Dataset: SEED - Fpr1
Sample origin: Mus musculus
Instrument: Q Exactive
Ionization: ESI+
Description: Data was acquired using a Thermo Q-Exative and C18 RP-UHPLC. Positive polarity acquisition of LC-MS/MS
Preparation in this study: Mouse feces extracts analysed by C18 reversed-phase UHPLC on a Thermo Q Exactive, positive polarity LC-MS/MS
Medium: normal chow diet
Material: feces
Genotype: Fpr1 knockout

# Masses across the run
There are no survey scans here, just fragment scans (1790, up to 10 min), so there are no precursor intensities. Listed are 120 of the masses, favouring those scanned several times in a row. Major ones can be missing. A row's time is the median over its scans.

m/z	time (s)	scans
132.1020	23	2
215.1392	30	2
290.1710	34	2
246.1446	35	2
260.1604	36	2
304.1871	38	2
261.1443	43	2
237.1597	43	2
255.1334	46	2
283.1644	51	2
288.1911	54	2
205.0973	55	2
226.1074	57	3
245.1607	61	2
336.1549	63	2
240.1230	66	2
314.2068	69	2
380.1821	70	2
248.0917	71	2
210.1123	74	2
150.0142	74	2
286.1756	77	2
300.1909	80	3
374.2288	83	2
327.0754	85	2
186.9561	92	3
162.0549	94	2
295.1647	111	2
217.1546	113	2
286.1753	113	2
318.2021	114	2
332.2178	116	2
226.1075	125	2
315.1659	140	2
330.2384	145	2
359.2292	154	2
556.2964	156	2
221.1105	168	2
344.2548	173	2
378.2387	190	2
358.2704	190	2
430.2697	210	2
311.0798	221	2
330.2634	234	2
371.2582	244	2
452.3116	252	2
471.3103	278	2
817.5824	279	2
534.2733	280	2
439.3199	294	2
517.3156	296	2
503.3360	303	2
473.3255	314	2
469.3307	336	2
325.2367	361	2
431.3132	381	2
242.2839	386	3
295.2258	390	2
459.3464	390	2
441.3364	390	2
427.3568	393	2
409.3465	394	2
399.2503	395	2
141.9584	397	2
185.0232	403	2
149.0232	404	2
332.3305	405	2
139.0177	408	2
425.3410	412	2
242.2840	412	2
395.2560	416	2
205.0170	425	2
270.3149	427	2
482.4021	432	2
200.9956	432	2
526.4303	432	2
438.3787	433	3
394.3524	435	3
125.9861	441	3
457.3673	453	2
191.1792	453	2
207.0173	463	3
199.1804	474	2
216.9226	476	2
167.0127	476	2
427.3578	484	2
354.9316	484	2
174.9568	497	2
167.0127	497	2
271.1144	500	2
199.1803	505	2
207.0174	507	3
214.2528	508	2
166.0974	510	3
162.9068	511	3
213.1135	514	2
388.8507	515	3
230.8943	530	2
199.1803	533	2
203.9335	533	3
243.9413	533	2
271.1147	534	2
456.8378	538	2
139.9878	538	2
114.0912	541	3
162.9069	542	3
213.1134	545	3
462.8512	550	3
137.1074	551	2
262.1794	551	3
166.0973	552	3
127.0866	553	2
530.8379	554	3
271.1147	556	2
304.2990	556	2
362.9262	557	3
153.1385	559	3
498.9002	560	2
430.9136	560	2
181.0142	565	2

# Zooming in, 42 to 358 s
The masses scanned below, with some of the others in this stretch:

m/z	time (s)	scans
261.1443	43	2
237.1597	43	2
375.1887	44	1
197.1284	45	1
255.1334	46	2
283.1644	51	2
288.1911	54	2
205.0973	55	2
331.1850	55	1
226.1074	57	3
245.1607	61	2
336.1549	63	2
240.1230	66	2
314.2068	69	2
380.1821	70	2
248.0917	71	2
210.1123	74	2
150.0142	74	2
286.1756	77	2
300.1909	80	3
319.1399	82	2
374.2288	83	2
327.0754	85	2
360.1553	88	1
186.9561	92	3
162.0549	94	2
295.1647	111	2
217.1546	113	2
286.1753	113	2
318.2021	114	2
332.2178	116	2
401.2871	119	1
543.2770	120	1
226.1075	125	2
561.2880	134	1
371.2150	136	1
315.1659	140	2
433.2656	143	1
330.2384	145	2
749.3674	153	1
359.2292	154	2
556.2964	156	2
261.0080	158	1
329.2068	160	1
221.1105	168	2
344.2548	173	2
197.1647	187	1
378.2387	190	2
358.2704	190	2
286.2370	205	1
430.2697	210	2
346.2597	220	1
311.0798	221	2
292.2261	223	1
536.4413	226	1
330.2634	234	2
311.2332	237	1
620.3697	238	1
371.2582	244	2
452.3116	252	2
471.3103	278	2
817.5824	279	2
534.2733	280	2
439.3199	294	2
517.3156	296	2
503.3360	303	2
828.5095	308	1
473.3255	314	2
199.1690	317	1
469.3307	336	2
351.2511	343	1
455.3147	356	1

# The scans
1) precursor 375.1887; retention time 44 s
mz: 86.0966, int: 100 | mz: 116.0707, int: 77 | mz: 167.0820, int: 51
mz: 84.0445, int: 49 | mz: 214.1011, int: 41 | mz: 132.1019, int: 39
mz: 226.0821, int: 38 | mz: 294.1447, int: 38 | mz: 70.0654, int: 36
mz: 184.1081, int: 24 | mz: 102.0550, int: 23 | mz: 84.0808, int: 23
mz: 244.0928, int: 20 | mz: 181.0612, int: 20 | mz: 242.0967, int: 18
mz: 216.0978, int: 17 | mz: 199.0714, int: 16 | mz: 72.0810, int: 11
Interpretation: Ion C15H27N4O7+, likely [M+H]+ of C15H26N4O7; structure open.
Assigned peaks: 294.1447 = C14H20N3O4+; 244.0928 = C9H14N3O5+; 226.0821 = C9H12N3O4+; 216.0978 = C8H14N3O4+; 199.0714 = C8H11N2O4+; 184.1081 = C8H14N3O2+; 181.0612 = C8H9N2O3+; 167.0820 = C8H11N2O2+; 132.1019 = C6H14NO2+; 116.0707 = C5H10NO2+; 102.0550 = C4H8NO2+; 86.0966 = C5H12N+; 84.0808 = C5H10N+; 84.0445 = C4H6NO+; 72.0810 = C4H10N+; 70.0654 = C4H8N+

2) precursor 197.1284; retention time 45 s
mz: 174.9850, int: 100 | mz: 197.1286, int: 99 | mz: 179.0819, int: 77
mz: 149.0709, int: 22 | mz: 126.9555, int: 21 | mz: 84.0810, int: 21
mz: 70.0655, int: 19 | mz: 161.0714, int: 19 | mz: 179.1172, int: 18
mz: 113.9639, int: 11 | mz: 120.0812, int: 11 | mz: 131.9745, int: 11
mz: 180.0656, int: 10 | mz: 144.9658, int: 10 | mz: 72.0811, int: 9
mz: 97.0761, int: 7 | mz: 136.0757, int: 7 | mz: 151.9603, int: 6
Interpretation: Ion formula probably C10H17N2O2+. May be an in-source fragment.

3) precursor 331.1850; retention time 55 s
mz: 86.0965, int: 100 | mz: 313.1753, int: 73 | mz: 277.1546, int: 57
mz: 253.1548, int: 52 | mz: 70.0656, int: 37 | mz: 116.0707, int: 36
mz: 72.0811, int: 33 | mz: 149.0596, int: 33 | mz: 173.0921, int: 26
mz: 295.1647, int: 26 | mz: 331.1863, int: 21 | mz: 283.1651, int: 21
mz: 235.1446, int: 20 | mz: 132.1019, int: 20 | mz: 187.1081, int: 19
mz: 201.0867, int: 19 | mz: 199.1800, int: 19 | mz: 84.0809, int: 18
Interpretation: Ion formula probably C15H27N2O6+. This scan alone may not settle the call.
Assigned peaks: 331.1863 = precursor; 313.1753 = C15H25N2O5+ (H2O lost); 295.1647 = C15H23N2O4+ (2 H2O lost); 283.1651 = C14H23N2O4+ (CH4O2 lost); 277.1546 = C15H21N2O3+ (3 H2O lost); 253.1548 = C13H21N2O3+ (C2H6O3 lost); 235.1446 = C13H19N2O2+; 201.0867 = C8H13N2O4+; 199.1800 = C11H23N2O+; 187.1081 = C8H15N2O3+; 173.0921 = C7H13N2O3+; 149.0596 = C9H9O2+; 132.1019 = C6H14NO2+; 116.0707 = C5H10NO2+; 86.0965 = C5H12N+; 84.0809 = C5H10N+; 72.0811 = C4H10N+; 70.0656 = C4H8N+

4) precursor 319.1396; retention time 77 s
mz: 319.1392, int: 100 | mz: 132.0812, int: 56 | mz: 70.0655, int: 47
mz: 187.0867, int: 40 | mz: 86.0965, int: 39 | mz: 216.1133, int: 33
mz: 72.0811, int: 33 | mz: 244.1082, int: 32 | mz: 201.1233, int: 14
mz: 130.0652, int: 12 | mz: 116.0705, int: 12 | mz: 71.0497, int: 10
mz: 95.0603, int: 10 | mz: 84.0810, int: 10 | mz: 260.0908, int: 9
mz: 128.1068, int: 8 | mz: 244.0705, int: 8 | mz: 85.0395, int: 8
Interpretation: Tentatively NCC(=O)NC(Cc1c[nH]c2ccccc12)C(=O)NCC(=O)O or a related isomer (C15H18N4O4, [M+H]+).
Assigned peaks: 319.1392 = precursor; 260.0908 = C14H14NO4+ (CH5N3 lost); 244.1082 = C13H14N3O2+ (C2H5NO2 lost); 244.0705 = C12H10N3O3+ (C3H9NO lost); 216.1133 = C12H14N3O+; 187.0867 = C11H11N2O+; 132.0812 = C9H10N+; 130.0652 = C9H8N+; 128.1068 = C7H14NO+; 116.0705 = C5H10NO2+; 95.0603 = C5H7N2+; 86.0965 = C5H12N+; 85.0395 = C3H5N2O+; 84.0810 = C5H10N+; 72.0811 = C4H10N+; 71.0497 = C4H7O+; 70.0655 = C4H8N+

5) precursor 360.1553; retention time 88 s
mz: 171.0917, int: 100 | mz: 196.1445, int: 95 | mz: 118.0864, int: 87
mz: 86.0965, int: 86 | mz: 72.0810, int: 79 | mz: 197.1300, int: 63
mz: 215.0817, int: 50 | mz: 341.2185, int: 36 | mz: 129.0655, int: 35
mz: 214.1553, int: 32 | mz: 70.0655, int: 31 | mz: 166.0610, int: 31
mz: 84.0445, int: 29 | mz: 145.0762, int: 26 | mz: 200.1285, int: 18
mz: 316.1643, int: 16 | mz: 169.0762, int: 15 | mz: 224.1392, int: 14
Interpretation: Ion C18H22N3O5+, likely [M+H]+ of C18H21N3O5; structure open. This scan alone may not settle the call.
Assigned peaks: 316.1643 = C17H22N3O3+ (CO2 lost); 224.1392 = C11H18N3O2+; 215.0817 = C12H11N2O2+; 200.1285 = C10H18NO3+; 196.1445 = C10H18N3O+; 171.0917 = C11H11N2+; 169.0762 = C11H9N2+; 166.0610 = C7H8N3O2+; 145.0762 = C9H9N2+; 129.0655 = C5H9N2O2+; 118.0864 = C5H12NO2+; 86.0965 = C5H12N+; 84.0445 = C4H6NO+; 72.0810 = C4H10N+; 70.0655 = C4H8N+

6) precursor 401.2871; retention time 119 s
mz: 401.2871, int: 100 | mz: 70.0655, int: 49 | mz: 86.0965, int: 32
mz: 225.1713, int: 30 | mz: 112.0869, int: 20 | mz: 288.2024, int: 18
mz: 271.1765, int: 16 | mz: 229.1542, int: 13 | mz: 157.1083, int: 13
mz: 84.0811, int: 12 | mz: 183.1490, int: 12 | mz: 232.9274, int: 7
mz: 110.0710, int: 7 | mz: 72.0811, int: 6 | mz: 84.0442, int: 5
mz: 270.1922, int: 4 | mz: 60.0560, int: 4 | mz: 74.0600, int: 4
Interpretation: Ion C18H37N6O4+, likely [M+H]+ of C18H36N6O4; structure open. Likely class: Polypeptides.
Assigned peaks: 401.2871 = precursor; 288.2024 = C12H26N5O3+; 271.1765 = C12H23N4O3+; 270.1922 = C12H24N5O2+; 229.1542 = C11H21N2O3+; 225.1713 = C11H21N4O+; 183.1490 = C10H19N2O+; 157.1083 = C6H13N4O+; 112.0869 = C5H10N3+; 110.0710 = C5H8N3+; 86.0965 = C5H12N+; 84.0811 = C5H10N+; 84.0442 = C4H6NO+; 74.0600 = C3H8NO+; 72.0811 = C4H10N+; 70.0655 = C4H8N+
Possible structures for C18H36N6O4 [M+H]+ (probability): 0.08 Arg-Ile-Ile, CCC(C)C(NC(=O)C(NC(=O)C(N)CCCN=C(N)N)C(C)CC)C(=O)O; 0.04 Arg-Ile-Leu, CCC(C)C(NC(=O)C(N)CCCN=C(N)N)C(=O)NC(CC(C)C)C(=O)O; 0.04 Arg-Leu-Ile, CCC(C)C(NC(=O)C(CC(C)C)NC(=O)C(N)CCCN=C(N)N)C(=O)O; 0.84 none of these

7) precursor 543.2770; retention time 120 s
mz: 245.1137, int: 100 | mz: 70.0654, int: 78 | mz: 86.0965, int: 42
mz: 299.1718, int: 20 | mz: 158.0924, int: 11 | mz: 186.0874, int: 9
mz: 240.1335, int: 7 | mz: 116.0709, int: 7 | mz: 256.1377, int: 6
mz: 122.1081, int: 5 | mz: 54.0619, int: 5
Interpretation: Ion formula probably C23H39N6O9+.
Assigned peaks: 299.1718 = C13H23N4O4+; 240.1335 = C11H18N3O3+; 186.0874 = C7H12N3O3+; 158.0924 = C6H12N3O2+; 116.0709 = C5H10NO2+; 86.0965 = C5H12N+; 70.0654 = C4H8N+
Possible structures for C23H38N6O9 [M+H]+ (probability): 0.39 CC(C)CC(NC(=O)C(C)NC(=O)C(N)CC(N)=O)C(=O)N1CCCC1C(=O)NC(CCC(=O)O)C(=O)O; 0.61 none of these

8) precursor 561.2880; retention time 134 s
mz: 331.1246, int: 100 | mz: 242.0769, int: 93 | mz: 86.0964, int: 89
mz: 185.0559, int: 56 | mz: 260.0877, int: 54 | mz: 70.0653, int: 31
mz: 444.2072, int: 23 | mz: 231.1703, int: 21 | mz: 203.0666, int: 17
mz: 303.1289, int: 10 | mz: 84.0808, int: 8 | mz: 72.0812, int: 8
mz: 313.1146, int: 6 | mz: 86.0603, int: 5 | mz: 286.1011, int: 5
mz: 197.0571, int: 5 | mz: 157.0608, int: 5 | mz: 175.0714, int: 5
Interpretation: Ion formula probably C23H41N6O10+.
Assigned peaks: 444.2072 = C18H30N5O8+; 331.1246 = C12H19N4O7+; 260.0877 = C9H14N3O6+; 242.0769 = C9H12N3O5+; 231.1703 = C11H23N2O3+; 197.0571 = C9H5N6+; 185.0559 = C7H9N2O4+; 175.0714 = C6H11N2O4+; 157.0608 = C6H9N2O3+; 86.0964 = C5H12N+; 86.0603 = C4H8NO+; 84.0808 = C5H10N+; 72.0812 = C4H10N+; 70.0653 = C4H8N+

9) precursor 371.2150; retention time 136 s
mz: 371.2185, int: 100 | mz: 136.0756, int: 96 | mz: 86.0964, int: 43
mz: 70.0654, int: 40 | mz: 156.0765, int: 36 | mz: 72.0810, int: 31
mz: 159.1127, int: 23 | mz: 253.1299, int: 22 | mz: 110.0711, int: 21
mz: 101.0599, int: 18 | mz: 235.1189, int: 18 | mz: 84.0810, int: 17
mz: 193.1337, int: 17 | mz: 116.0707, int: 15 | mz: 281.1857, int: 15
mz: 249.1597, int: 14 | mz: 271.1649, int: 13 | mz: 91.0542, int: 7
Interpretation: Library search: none. Formula: undetermined. Low-mass fragments fit 156.0765 C6H10N3O2+, 116.0707 C5H10NO2+, 110.0711 C5H8N3+, 101.0599 C5H9O2+, 91.0542 C7H7+, 86.0964 C5H12N+, 84.0810 C5H10N+, 72.0810 C4H10N+, 70.0654 C4H8N+.

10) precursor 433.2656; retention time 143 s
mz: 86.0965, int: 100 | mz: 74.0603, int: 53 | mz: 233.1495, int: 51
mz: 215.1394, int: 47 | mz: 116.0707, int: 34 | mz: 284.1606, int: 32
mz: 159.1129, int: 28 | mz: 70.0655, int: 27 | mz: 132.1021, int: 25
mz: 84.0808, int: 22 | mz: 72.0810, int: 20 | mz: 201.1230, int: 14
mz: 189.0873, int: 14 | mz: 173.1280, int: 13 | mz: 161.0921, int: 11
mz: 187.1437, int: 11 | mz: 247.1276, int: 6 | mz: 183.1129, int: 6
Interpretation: Ion C19H37N4O7+, likely [M+H]+ of C19H36N4O7; structure open.
Assigned peaks: 284.1606 = C13H22N3O4+; 233.1495 = C10H21N2O4+; 215.1394 = C10H19N2O3+; 201.1230 = C9H17N2O3+; 189.0873 = C7H13N2O4+; 187.1437 = C9H19N2O2+; 183.1129 = C9H15N2O2+; 173.1280 = C8H17N2O2+; 161.0921 = C6H13N2O3+; 159.1129 = C7H15N2O2+; 132.1021 = C6H14NO2+; 116.0707 = C5H10NO2+; 86.0965 = C5H12N+; 84.0808 = C5H10N+; 74.0603 = C3H8NO+; 72.0810 = C4H10N+; 70.0655 = C4H8N+

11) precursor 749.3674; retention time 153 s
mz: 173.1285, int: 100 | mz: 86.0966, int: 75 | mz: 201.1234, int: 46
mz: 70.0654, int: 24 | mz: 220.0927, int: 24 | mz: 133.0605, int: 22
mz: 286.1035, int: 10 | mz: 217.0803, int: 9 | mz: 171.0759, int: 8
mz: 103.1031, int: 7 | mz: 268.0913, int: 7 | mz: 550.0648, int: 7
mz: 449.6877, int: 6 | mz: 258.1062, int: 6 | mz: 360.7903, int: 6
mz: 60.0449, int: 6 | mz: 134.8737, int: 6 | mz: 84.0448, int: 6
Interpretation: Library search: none. Formula: undetermined. Low-mass fragments fit 173.1285 C8H17N2O2+, 171.0759 C7H11N2O3+, 86.0966 C5H12N+, 84.0448 C4H6NO+, 70.0654 C4H8N+, 60.0449 C2H6NO+.

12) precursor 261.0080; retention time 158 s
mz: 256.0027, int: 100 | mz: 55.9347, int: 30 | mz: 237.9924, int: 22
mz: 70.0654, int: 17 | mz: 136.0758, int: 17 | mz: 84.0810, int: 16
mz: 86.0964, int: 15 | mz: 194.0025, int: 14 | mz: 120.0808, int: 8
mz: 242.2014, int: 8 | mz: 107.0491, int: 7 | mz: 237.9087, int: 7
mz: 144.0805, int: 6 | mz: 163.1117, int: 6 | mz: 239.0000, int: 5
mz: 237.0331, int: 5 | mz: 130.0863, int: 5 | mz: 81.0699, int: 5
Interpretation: Reads as iron adduct ion (FeC11H11NO3+).

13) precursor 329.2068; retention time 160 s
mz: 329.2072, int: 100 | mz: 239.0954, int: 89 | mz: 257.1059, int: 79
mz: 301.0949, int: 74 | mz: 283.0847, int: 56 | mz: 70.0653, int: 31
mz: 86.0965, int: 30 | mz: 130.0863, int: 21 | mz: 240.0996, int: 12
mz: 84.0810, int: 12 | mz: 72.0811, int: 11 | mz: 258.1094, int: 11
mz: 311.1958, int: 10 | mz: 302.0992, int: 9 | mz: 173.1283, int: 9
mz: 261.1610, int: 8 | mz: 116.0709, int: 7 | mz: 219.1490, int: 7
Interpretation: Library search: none. Formula: undetermined. Neutral losses: H2O to 311.1958. Low-mass fragments fit 130.0863 C6H12NO2+, 116.0709 C5H10NO2+, 86.0965 C5H12N+, 84.0810 C5H10N+, 72.0811 C4H10N+, 70.0653 C4H8N+.

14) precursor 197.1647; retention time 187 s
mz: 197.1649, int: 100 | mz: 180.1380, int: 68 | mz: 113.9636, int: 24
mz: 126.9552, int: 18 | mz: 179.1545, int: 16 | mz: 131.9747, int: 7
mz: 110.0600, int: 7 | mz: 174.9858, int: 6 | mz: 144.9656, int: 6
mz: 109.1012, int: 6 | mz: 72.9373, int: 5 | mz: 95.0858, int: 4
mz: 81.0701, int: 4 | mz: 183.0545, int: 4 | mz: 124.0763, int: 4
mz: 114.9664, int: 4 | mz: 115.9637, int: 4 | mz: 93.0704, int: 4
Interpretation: Ion C11H21N2O+, likely [M+H]+ of C11H20N2O; structure open.
Assigned peaks: 197.1649 = precursor; 180.1380 = C11H18NO+ (NH3 lost); 179.1545 = C11H19N2+ (H2O lost); 124.0763 = C7H10NO+ (C4H11N lost); 110.0600 = C6H8NO+ (C5H13N lost); 109.1012 = C8H13+ (C3H8N2O lost); 95.0858 = C7H11+; 93.0704 = C7H9+; 81.0701 = C6H9+

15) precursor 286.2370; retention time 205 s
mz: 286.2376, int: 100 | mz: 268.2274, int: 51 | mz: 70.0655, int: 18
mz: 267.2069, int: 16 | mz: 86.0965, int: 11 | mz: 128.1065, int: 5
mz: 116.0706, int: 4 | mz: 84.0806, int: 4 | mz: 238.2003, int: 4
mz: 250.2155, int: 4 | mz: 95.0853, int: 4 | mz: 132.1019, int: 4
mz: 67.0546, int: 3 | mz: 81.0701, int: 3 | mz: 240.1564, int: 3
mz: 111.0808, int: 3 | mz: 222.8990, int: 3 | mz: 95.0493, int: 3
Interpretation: Ion C16H32NO3+, likely [M+H]+ of C16H31NO3; structure open.
Assigned peaks: 286.2376 = precursor; 268.2274 = C16H30NO2+ (H2O lost); 250.2155 = C16H28NO+ (2 H2O lost); 132.1019 = C6H14NO2+; 128.1065 = C7H14NO+; 116.0706 = C5H10NO2+; 111.0808 = C7H11O+; 95.0853 = C7H11+; 95.0493 = C6H7O+; 86.0965 = C5H12N+; 84.0806 = C5H10N+; 81.0701 = C6H9+; 70.0655 = C4H8N+; 67.0546 = C5H7+
Possible structures for C16H31NO3 [M+H]+ (probability): 0.13 CC1NC(CCCCCCCCCC(=O)O)CCC1O (in silico); 0.87 none of these

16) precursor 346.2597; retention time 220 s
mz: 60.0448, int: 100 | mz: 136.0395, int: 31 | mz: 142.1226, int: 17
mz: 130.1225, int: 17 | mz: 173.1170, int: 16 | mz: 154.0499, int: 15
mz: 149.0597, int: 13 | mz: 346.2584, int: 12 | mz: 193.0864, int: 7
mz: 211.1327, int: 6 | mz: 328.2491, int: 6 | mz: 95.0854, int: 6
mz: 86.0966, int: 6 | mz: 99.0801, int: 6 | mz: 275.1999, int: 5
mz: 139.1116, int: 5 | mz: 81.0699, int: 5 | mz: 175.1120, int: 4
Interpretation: Ion formula probably C18H36NO5+. This scan alone may not settle the call.
Assigned peaks: 346.2584 = precursor; 328.2491 = C18H34NO4+ (H2O lost); 275.1999 = C18H27O2+; 175.1120 = C12H15O+; 173.1170 = C9H17O3+; 154.0499 = C7H8NO3+; 149.0597 = C9H9O2+; 139.1116 = C9H15O+; 99.0801 = C6H11O+; 95.0854 = C7H11+; 81.0699 = C6H9+

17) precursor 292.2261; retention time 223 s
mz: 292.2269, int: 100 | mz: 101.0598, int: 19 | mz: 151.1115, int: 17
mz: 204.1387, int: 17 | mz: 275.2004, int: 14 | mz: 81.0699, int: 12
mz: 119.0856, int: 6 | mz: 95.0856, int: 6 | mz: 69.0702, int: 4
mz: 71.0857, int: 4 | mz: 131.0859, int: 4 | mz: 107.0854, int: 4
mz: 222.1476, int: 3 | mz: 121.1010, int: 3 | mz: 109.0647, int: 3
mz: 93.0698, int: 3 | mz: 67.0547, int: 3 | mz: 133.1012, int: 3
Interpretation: Ion formula probably C18H30NO2+.
Assigned peaks: 292.2269 = precursor; 275.2004 = C18H27O2+ (NH3 lost); 204.1387 = C13H18NO+ (C5H12O lost); 151.1115 = C10H15O+; 133.1012 = C10H13+; 131.0859 = C10H11+; 121.1010 = C9H13+; 119.0856 = C9H11+; 109.0647 = C7H9O+; 107.0854 = C8H11+; 101.0598 = C5H9O2+; 95.0856 = C7H11+; 93.0698 = C7H9+; 81.0699 = C6H9+; 71.0857 = C5H11+; 69.0702 = C5H9+; 67.0547 = C5H7+

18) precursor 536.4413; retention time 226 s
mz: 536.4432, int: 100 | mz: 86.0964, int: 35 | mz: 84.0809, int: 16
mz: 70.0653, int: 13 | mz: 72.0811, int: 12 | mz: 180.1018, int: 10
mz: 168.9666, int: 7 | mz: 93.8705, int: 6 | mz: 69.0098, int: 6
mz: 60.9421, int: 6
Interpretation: The ion is C31H58N3O4+. This scan alone may not settle the call.
Assigned peaks: 536.4432 = precursor; 180.1018 = C10H14NO2+; 86.0964 = C5H12N+; 84.0809 = C5H10N+; 72.0811 = C4H10N+; 70.0653 = C4H8N+

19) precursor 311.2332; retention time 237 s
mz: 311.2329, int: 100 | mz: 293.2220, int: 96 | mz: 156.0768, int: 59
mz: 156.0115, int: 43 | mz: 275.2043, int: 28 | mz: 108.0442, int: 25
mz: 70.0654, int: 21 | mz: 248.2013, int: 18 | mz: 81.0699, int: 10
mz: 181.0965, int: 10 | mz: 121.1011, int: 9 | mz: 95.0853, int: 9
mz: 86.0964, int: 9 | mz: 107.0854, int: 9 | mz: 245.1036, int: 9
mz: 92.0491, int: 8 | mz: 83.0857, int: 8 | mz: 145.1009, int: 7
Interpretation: Ion formula probably C17H31N2O3+.
Assigned peaks: 311.2329 = precursor; 293.2220 = C17H29N2O2+ (H2O lost); 248.2013 = C16H26NO+ (CH5NO2 lost); 181.0965 = C9H13N2O2+; 145.1009 = C11H13+; 121.1011 = C9H13+; 108.0442 = C6H6NO+; 107.0854 = C8H11+; 95.0853 = C7H11+; 92.0491 = C6H6N+; 86.0964 = C5H12N+; 83.0857 = C6H11+; 81.0699 = C6H9+; 70.0654 = C4H8N+

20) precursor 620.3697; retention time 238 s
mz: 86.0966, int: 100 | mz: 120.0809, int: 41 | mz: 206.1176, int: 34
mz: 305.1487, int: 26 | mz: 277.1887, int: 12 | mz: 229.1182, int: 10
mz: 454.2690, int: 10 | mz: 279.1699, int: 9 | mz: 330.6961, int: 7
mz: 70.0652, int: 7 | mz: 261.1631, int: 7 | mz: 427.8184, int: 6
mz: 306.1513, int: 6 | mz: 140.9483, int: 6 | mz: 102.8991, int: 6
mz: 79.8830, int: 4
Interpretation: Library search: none. Tentative formulas, best first: C36H50N3O6+ 0.24. Low-mass fragments fit 120.0809 C8H10N+, 86.0966 C5H12N+, 70.0652 C4H8N+.

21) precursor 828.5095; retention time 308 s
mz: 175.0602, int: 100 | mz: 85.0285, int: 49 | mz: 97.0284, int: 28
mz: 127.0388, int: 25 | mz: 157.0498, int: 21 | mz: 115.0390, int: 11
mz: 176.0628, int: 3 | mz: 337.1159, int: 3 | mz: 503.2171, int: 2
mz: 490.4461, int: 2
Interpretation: Ion C43H74NO14+, likely [M+NH4]+ of C43H70O14; structure open.
Assigned peaks: 175.0602 = C7H11O5+; 157.0498 = C7H9O4+; 127.0388 = C6H7O3+; 115.0390 = C5H7O3+; 97.0284 = C5H5O2+; 85.0285 = C4H5O2+

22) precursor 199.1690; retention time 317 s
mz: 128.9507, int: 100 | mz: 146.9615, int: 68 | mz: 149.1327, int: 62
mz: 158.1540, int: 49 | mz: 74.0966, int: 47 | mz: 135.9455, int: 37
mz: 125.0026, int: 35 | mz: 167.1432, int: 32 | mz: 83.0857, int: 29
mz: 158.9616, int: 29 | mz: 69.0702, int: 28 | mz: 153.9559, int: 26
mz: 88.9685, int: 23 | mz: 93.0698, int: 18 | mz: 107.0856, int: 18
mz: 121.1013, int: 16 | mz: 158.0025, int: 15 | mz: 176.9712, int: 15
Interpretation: The ion is C12H23O2+. This scan alone may not settle the call. Some main peaks are unassigned, so the spectrum may be mixed.

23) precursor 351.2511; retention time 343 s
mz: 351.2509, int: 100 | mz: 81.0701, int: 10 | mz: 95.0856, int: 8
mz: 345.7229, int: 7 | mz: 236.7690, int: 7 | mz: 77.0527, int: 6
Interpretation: Ion formula probably C21H35O4+. May be an in-source fragment.

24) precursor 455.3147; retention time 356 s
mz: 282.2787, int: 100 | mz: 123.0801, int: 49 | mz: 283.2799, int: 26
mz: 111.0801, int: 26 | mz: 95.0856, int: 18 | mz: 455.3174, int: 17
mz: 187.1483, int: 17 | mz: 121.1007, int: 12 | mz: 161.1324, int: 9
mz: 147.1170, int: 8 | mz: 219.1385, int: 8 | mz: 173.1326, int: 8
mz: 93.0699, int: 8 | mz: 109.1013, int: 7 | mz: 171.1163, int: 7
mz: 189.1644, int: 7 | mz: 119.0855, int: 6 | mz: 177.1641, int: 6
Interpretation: Ion formula probably C29H43O4+.

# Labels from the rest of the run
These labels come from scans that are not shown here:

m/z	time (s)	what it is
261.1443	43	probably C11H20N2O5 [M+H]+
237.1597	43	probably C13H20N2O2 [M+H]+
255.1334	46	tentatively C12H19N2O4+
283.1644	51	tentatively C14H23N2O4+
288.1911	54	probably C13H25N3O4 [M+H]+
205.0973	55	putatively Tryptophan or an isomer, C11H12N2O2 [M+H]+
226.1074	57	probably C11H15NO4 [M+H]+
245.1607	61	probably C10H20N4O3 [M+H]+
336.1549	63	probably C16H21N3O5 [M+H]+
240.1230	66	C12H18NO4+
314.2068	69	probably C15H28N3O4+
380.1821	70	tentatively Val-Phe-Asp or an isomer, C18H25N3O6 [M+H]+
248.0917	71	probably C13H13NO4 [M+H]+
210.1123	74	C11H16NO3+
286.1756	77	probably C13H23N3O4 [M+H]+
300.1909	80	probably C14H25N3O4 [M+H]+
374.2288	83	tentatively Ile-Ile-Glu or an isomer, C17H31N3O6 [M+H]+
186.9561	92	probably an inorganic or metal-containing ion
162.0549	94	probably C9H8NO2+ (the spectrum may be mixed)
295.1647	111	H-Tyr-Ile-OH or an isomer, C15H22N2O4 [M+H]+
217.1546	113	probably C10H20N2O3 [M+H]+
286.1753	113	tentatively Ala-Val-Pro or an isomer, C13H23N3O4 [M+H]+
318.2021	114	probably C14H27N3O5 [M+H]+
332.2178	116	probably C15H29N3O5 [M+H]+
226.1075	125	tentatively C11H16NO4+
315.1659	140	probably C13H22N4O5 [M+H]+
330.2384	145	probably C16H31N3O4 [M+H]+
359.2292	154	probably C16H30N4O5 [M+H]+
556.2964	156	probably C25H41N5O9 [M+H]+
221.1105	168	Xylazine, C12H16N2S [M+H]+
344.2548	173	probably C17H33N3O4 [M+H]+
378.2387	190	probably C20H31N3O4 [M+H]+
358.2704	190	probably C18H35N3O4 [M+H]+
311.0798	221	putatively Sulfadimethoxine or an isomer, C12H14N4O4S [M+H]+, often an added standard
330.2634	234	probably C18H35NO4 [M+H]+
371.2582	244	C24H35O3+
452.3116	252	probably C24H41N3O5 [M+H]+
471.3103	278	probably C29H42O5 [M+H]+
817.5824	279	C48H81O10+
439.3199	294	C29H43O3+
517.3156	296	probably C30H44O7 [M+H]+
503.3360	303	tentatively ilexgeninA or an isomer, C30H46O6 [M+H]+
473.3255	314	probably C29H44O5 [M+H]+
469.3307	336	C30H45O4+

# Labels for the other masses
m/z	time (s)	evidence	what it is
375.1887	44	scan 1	probably C15H26N4O7 [M+H]+
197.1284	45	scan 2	tentatively C10H17N2O2+
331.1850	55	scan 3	tentatively C15H27N2O6+
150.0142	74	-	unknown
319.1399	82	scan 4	tentatively NCC(=O)NC(Cc1c[nH]c2ccccc12)C(=O)NCC(=O)O or an isomer, C15H18N4O4 [M+H]+
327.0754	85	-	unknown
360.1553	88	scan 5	probably C18H21N3O5 [M+H]+
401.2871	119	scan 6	probably C18H36N6O4 [M+H]+
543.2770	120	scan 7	tentatively C23H39N6O9+
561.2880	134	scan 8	tentatively C23H41N6O10+
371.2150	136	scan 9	unknown
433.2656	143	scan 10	probably C19H36N4O7 [M+H]+
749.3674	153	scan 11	unknown
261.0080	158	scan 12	probably an iron adduct ion
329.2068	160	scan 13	unknown
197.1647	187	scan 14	probably C11H20N2O [M+H]+
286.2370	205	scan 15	probably C16H31NO3 [M+H]+
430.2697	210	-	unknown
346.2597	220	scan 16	tentatively C18H36NO5+
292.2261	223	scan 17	tentatively C18H30NO2+
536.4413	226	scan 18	probably C31H58N3O4+
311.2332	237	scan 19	tentatively C17H31N2O3+
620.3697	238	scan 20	unknown
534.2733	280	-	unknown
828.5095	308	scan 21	probably C43H70O14 [M+NH4]+
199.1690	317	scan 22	probably C12H23O2+ (the spectrum may be mixed)
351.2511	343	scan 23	tentatively C21H35O4+
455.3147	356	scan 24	tentatively C29H43O4+